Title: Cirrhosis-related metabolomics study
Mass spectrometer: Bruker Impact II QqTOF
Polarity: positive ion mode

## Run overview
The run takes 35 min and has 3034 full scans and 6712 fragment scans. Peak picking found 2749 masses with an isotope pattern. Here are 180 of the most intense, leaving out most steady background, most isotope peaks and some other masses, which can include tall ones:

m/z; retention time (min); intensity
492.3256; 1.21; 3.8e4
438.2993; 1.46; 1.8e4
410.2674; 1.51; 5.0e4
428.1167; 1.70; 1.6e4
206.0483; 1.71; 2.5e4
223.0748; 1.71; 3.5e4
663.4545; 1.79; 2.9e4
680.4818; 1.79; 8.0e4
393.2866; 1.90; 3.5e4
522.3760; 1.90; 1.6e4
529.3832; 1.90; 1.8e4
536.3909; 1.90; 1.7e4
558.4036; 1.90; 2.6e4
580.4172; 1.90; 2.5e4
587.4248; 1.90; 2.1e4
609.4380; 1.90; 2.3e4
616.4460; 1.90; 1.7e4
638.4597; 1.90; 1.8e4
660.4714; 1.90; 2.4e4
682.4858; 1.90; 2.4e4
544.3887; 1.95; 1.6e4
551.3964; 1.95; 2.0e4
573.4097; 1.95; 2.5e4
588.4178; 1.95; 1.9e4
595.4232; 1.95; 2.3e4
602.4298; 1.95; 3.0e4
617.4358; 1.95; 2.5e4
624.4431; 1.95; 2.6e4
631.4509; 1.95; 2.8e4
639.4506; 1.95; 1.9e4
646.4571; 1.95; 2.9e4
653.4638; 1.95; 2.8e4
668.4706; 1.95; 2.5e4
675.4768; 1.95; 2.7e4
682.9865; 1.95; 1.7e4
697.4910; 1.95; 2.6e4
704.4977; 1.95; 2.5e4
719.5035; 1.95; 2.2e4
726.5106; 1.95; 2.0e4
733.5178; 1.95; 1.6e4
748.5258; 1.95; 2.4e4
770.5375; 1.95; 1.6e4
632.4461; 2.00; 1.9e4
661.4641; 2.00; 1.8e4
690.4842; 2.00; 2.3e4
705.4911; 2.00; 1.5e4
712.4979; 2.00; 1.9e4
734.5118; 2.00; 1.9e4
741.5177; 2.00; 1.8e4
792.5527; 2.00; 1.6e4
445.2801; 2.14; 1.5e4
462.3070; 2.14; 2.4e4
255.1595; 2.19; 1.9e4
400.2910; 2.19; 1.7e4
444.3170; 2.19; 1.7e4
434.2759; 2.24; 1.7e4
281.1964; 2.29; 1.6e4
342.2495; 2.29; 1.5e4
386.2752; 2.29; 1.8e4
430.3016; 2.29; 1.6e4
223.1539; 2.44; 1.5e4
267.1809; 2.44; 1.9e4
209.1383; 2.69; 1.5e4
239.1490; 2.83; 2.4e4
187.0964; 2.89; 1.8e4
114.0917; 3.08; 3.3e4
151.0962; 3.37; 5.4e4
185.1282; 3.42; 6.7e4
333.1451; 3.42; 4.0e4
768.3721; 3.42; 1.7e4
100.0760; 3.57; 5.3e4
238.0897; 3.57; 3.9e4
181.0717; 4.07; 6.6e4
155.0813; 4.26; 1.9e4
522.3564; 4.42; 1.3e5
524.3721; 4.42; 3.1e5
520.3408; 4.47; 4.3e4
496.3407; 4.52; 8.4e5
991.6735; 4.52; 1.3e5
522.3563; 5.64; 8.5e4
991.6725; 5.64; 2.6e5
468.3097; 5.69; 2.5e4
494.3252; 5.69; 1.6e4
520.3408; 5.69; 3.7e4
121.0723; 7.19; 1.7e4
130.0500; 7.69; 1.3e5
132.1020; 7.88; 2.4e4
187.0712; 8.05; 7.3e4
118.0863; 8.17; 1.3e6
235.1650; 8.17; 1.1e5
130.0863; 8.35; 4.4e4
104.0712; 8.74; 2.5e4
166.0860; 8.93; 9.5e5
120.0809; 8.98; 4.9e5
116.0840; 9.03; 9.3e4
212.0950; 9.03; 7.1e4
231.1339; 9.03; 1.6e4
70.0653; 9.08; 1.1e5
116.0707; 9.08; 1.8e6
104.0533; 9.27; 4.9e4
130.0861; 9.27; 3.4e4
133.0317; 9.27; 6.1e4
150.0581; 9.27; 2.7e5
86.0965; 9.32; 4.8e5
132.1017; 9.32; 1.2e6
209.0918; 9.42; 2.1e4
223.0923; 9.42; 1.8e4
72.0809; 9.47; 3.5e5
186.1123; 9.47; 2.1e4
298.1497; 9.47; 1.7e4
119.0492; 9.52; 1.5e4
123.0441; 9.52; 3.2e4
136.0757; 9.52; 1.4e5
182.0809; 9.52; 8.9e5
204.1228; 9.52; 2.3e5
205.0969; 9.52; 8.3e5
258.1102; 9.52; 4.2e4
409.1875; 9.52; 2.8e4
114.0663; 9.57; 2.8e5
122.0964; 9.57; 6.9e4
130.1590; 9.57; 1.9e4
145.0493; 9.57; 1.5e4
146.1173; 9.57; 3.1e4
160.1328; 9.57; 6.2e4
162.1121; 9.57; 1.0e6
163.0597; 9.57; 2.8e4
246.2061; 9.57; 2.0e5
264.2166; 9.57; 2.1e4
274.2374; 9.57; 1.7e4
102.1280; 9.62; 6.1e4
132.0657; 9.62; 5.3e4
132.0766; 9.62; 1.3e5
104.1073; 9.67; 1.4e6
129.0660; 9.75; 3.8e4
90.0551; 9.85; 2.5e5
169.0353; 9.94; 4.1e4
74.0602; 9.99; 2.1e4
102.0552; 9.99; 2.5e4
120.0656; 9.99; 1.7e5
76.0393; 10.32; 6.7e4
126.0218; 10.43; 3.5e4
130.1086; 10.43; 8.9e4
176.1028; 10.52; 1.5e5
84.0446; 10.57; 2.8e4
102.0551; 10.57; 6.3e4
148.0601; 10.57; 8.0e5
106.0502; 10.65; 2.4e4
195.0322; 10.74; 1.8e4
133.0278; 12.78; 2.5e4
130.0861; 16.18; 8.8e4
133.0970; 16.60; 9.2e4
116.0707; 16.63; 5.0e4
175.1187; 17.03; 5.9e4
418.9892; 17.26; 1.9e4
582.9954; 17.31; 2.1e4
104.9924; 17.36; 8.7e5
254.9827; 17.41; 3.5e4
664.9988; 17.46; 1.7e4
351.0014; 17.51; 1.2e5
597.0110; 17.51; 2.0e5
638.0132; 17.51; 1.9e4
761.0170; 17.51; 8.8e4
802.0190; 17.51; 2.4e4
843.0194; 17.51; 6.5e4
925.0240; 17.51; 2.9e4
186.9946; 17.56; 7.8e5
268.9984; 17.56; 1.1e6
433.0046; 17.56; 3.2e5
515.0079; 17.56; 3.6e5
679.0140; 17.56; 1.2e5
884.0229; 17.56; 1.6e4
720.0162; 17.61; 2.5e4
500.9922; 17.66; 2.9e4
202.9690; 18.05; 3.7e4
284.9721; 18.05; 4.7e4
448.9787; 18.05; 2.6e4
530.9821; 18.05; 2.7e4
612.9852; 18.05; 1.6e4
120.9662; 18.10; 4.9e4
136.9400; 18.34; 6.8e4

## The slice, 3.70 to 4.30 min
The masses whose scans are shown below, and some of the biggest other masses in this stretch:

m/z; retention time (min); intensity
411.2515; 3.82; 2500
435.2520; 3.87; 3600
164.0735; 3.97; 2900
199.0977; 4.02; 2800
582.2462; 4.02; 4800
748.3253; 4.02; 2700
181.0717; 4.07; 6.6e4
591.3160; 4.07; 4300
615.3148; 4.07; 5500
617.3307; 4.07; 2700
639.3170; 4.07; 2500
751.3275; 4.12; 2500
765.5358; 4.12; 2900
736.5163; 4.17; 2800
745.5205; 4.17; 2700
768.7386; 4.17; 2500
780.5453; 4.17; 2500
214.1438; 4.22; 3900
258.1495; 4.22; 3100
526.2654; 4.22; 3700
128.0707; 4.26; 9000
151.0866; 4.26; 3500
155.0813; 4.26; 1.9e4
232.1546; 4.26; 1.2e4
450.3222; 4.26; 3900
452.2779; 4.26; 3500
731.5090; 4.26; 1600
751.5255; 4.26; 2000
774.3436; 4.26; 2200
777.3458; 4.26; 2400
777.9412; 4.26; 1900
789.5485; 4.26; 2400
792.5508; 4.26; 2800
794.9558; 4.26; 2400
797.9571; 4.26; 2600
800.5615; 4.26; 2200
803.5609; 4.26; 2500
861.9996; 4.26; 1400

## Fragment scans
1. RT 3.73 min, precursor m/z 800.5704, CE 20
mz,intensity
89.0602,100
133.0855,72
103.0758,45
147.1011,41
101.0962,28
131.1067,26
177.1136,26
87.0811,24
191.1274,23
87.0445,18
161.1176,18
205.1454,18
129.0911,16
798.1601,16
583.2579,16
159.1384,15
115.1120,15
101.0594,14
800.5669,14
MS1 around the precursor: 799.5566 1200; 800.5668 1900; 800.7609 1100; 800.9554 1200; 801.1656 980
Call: Small ions: 89.0602 C4H9O2+, 87.0445 C4H7O2+. Often a marker: 89.0602 (polyethylene glycol unit); isomers are possible. No formula scored well. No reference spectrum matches. The spectrum may be mixed.

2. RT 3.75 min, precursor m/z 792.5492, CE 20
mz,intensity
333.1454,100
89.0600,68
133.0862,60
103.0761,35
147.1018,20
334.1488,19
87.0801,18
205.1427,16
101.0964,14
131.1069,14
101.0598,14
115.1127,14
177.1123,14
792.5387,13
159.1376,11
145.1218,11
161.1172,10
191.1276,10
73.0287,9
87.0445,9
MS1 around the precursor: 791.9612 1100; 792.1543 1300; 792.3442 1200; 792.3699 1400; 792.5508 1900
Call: Small ions: 89.0600 C4H9O2+, 87.0445 C4H7O2+, 73.0287 C3H5O2+. Often a marker: 89.0600 (polyethylene glycol unit); isomers are possible. No formula scored well. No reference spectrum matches. The spectrum may be mixed.

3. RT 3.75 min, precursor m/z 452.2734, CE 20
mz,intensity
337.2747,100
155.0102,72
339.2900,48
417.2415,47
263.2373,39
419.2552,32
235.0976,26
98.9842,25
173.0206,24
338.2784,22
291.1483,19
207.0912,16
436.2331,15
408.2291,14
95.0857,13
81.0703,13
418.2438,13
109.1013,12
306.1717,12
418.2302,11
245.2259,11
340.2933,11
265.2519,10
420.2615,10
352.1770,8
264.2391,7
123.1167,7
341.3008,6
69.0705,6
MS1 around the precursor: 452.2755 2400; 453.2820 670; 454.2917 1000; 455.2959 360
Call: Ion formula probably C21H43NO7P+. This ion alone may not settle the call.
Fragment ions:
- 417.2415 = C21H38O6P+ (loss of H2O + NH3)
- 265.2519 = C18H33O+
- 263.2373 = C18H31O+
- 245.2259 = C18H29+
- 235.0976 = C13H15O4+
- 173.0206 = C3H10O6P+
- 155.0102 = C3H8O5P+
- 123.1167 = C9H15+
- 109.1013 = C8H13+
- 98.9842 = H4O4P+
- 95.0857 = C7H11+
- 81.0703 = C6H9+
- 69.0705 = C5H9+

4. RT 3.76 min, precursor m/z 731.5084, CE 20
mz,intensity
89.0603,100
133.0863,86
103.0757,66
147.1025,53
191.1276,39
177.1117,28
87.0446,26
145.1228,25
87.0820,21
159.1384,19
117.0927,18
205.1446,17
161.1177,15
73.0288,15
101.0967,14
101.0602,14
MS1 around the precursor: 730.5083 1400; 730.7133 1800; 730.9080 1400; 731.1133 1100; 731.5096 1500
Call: Small ions: 89.0603 C4H9O2+, 87.0446 C4H7O2+, 73.0288 C3H5O2+. Often a marker: 89.0603 (polyethylene glycol unit); isomers are possible. Tentative formulas, best first: C43H71O9+, score 0.19. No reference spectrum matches. The spectrum may be mixed.

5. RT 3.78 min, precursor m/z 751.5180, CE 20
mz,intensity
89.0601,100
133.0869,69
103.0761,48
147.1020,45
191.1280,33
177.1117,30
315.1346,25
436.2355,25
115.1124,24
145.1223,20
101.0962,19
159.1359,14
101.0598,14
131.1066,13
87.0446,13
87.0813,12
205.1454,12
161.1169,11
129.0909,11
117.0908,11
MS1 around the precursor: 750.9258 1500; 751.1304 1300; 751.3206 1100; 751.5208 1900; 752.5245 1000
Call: Small ions: 89.0601 C4H9O2+, 87.0446 C4H7O2+. Often a marker: 89.0601 (polyethylene glycol unit); isomers are possible. No formula scored well. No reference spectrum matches. The spectrum may be mixed.

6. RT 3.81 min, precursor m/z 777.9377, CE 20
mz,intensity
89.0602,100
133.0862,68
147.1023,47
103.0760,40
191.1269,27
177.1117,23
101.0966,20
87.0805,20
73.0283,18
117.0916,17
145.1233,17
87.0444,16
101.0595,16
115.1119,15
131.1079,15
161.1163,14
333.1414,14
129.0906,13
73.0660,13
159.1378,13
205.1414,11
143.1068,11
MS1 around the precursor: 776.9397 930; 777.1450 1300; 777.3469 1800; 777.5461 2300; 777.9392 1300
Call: Small ions: 89.0602 C4H9O2+, 87.0444 C4H7O2+, 73.0283 C3H5O2+. Often a marker: 89.0602 (polyethylene glycol unit); isomers are possible. No formula scored well. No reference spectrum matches. The spectrum may be mixed.

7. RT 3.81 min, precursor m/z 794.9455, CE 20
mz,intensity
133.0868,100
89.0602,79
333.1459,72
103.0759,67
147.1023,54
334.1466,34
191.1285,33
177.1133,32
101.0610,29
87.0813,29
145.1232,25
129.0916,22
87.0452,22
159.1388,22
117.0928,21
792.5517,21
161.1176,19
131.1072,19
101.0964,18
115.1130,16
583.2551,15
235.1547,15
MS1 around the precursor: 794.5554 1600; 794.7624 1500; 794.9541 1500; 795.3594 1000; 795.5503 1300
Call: Small ions: 89.0602 C4H9O2+, 87.0452 C4H7O2+. Often a marker: 89.0602 (polyethylene glycol unit); isomers are possible. No formula scored well. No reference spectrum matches.

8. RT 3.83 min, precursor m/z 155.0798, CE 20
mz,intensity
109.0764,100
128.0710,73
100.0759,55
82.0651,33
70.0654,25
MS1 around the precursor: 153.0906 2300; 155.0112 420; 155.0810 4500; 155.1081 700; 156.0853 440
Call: Likely 1-(cyanomethyl)pyrrolidine-2-carboxylic acid, N#CCN1CCCC1C(=O)O (C7H10N2O2, [M+H]+). Likely class: Carboxylic acids and derivatives.
Candidates for C7H10N2O2 [M+H]+, with the chance of each:
- 1-(cyanomethyl)pyrrolidine-2-carboxylic acid, N#CCN1CCCC1C(=O)O, p=72%
- none of these, p=28%
Fragment ions:
- 128.0710 = C6H10NO2+ (loss of HCN)
- 109.0764 = C6H9N2+ (loss of CH2O2)
- 100.0759 = C5H10NO+ (loss of C2HNO)
- 82.0651 = C5H8N+ (loss of C2H3NO2)
- 70.0654 = C4H8N+ pyrrolinium (proline/pyrrolidine immonium)

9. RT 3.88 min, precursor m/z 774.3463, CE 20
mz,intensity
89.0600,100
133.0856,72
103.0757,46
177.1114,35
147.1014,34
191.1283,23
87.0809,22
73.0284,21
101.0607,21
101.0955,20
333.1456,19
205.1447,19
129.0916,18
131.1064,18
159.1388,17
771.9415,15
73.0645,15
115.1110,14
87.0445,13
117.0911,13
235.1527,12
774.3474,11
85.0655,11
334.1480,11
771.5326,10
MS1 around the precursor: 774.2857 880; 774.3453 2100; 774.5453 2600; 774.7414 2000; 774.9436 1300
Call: Small ions: 89.0600 C4H9O2+, 87.0445 C4H7O2+, 73.0284 C3H5O2+. Often a marker: 89.0600 (polyethylene glycol unit); isomers are possible. No formula scored well. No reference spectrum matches. The spectrum may be mixed.

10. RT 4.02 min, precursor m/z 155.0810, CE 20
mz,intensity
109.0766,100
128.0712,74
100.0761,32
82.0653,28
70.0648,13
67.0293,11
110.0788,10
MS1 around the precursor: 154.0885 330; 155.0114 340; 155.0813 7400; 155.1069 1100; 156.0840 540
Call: Likely 1-(cyanomethyl)pyrrolidine-2-carboxylic acid, N#CCN1CCCC1C(=O)O (C7H10N2O2, [M+H]+). Likely class: Carboxylic acids and derivatives.
Candidates for C7H10N2O2 [M+H]+, with the chance of each:
- 1-(cyanomethyl)pyrrolidine-2-carboxylic acid, N#CCN1CCCC1C(=O)O, p=72%
- none of these, p=28%
Fragment ions:
- 128.0712 = C6H10NO2+ (loss of HCN)
- 109.0766 = C6H9N2+ (loss of CH2O2)
- 100.0761 = C5H10NO+ (loss of C2HNO)
- 82.0653 = C5H8N+ (loss of C2H3NO2)
- 70.0648 = C4H8N+ pyrrolinium (proline/pyrrolidine immonium)
- 67.0293 = C3H3N2+ (loss of C4H8O2)

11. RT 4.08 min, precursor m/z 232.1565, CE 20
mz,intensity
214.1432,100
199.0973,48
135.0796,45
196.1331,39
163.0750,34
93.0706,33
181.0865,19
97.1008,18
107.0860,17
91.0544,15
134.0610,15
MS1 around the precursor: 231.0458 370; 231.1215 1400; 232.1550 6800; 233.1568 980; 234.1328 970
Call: Ion formula probably C11H22NO4+. This scan alone may not settle the call.
Fragment ions:
- 214.1432 = C11H20NO3+ (loss of H2O)
- 196.1331 = C11H18NO2+ (loss of 2 H2O)
- 135.0796 = C9H11O+
- 134.0610 = C8H8NO+
- 107.0860 = C8H11+
- 97.1008 = C7H13+
- 93.0706 = C7H9+
- 91.0544 = C7H7+

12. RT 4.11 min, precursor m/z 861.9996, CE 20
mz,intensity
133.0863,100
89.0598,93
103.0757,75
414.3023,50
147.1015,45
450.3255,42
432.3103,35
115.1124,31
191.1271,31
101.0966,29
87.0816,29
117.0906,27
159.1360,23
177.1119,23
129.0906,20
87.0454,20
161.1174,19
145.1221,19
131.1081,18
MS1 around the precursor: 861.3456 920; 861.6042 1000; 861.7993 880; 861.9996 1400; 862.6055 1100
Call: Small ions: 89.0598 C4H9O2+, 87.0454 C4H7O2+. Often a marker: 89.0598 (polyethylene glycol unit); isomers are possible. No formula scored well. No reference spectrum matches. The spectrum may be mixed.

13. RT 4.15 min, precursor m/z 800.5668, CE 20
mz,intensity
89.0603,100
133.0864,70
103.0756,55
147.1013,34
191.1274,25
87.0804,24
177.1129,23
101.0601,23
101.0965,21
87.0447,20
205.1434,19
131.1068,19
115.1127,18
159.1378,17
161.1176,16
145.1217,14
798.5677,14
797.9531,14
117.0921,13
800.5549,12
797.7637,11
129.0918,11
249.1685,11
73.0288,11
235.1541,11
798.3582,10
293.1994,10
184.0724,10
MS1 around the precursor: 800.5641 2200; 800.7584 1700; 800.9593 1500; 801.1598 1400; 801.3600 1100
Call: Small ions: 89.0603 C4H9O2+, 87.0447 C4H7O2+, 73.0288 C3H5O2+. Often a marker: 89.0603 (polyethylene glycol unit); isomers are possible. No formula scored well. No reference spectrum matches. The spectrum may be mixed.

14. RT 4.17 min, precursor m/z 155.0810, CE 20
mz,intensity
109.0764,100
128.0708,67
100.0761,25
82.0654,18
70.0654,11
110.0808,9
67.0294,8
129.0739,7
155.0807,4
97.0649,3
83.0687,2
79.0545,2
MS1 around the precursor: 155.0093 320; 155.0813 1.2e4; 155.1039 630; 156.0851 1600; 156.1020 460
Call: Likely 1-(cyanomethyl)pyrrolidine-2-carboxylic acid, N#CCN1CCCC1C(=O)O (C7H10N2O2, [M+H]+).
Candidates for C7H10N2O2 [M+H]+, with the chance of each:
- 1-(cyanomethyl)pyrrolidine-2-carboxylic acid, N#CCN1CCCC1C(=O)O, p=72%
- none of these, p=28%
Fragment ions:
- 155.0807 = C7H11N2O2+ precursor
- 128.0708 = C6H10NO2+ (loss of HCN)
- 109.0764 = C6H9N2+ (loss of CH2O2)
- 100.0761 = C5H10NO+ (loss of C2HNO)
- 82.0654 = C5H8N+ (loss of C2H3NO2)
- 70.0654 = C4H8N+ pyrrolinium (proline/pyrrolidine immonium)
- 67.0294 = C3H3N2+ (loss of C4H8O2)

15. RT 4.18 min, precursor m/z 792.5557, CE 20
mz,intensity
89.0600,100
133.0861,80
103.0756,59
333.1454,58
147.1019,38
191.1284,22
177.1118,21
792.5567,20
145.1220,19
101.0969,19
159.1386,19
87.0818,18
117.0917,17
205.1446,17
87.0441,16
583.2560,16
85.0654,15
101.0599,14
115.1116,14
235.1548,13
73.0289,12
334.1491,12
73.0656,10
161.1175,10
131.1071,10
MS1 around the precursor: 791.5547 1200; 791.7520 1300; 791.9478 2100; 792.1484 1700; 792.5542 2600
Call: Small ions: 89.0600 C4H9O2+, 87.0441 C4H7O2+, 73.0289 C3H5O2+. Often a marker: 89.0600 (polyethylene glycol unit); isomers are possible. No formula scored well. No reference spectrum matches. The spectrum may be mixed.

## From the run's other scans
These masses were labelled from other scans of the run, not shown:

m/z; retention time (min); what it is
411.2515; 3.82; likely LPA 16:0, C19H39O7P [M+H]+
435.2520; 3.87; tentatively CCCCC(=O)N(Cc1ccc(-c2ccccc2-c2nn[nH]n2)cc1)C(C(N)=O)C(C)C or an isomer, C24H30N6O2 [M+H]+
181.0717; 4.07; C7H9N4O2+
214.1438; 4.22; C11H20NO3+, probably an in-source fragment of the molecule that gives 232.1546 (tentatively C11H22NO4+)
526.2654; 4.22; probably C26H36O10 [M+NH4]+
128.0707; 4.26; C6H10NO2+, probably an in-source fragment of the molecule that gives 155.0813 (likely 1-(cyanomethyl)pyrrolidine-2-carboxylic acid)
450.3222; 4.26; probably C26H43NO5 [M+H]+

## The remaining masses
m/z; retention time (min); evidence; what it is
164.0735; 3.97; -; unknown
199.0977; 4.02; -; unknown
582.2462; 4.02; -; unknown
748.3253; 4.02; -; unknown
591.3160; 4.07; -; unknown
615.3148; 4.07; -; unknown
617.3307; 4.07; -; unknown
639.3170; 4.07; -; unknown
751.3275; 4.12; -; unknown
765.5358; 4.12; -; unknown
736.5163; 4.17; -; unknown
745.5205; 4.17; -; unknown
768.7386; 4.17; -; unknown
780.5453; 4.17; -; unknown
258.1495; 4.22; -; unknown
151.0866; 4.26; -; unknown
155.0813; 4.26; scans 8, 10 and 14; likely 1-(cyanomethyl)pyrrolidine-2-carboxylic acid, C7H10N2O2 [M+H]+
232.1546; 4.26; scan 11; tentatively C11H22NO4+
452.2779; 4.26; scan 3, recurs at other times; tentatively C21H43NO7P+ (perhaps background, or a peak's tail)
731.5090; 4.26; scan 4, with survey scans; probably an isotope peak of 731.0100
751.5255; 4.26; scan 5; unknown
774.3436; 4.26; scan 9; unknown
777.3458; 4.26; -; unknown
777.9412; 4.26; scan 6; unknown
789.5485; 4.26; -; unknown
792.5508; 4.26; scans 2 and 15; unknown
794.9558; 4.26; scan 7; unknown
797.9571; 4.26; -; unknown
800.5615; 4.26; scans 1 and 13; unknown
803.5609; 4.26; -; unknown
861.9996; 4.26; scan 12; unknown

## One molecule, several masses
- At 4.26 min, 2 masses probably come from one molecule, likely 1-(cyanomethyl)pyrrolidine-2-carboxylic acid (C7H10N2O2): 155.0813 [M+H]+ and 128.0707 fragment.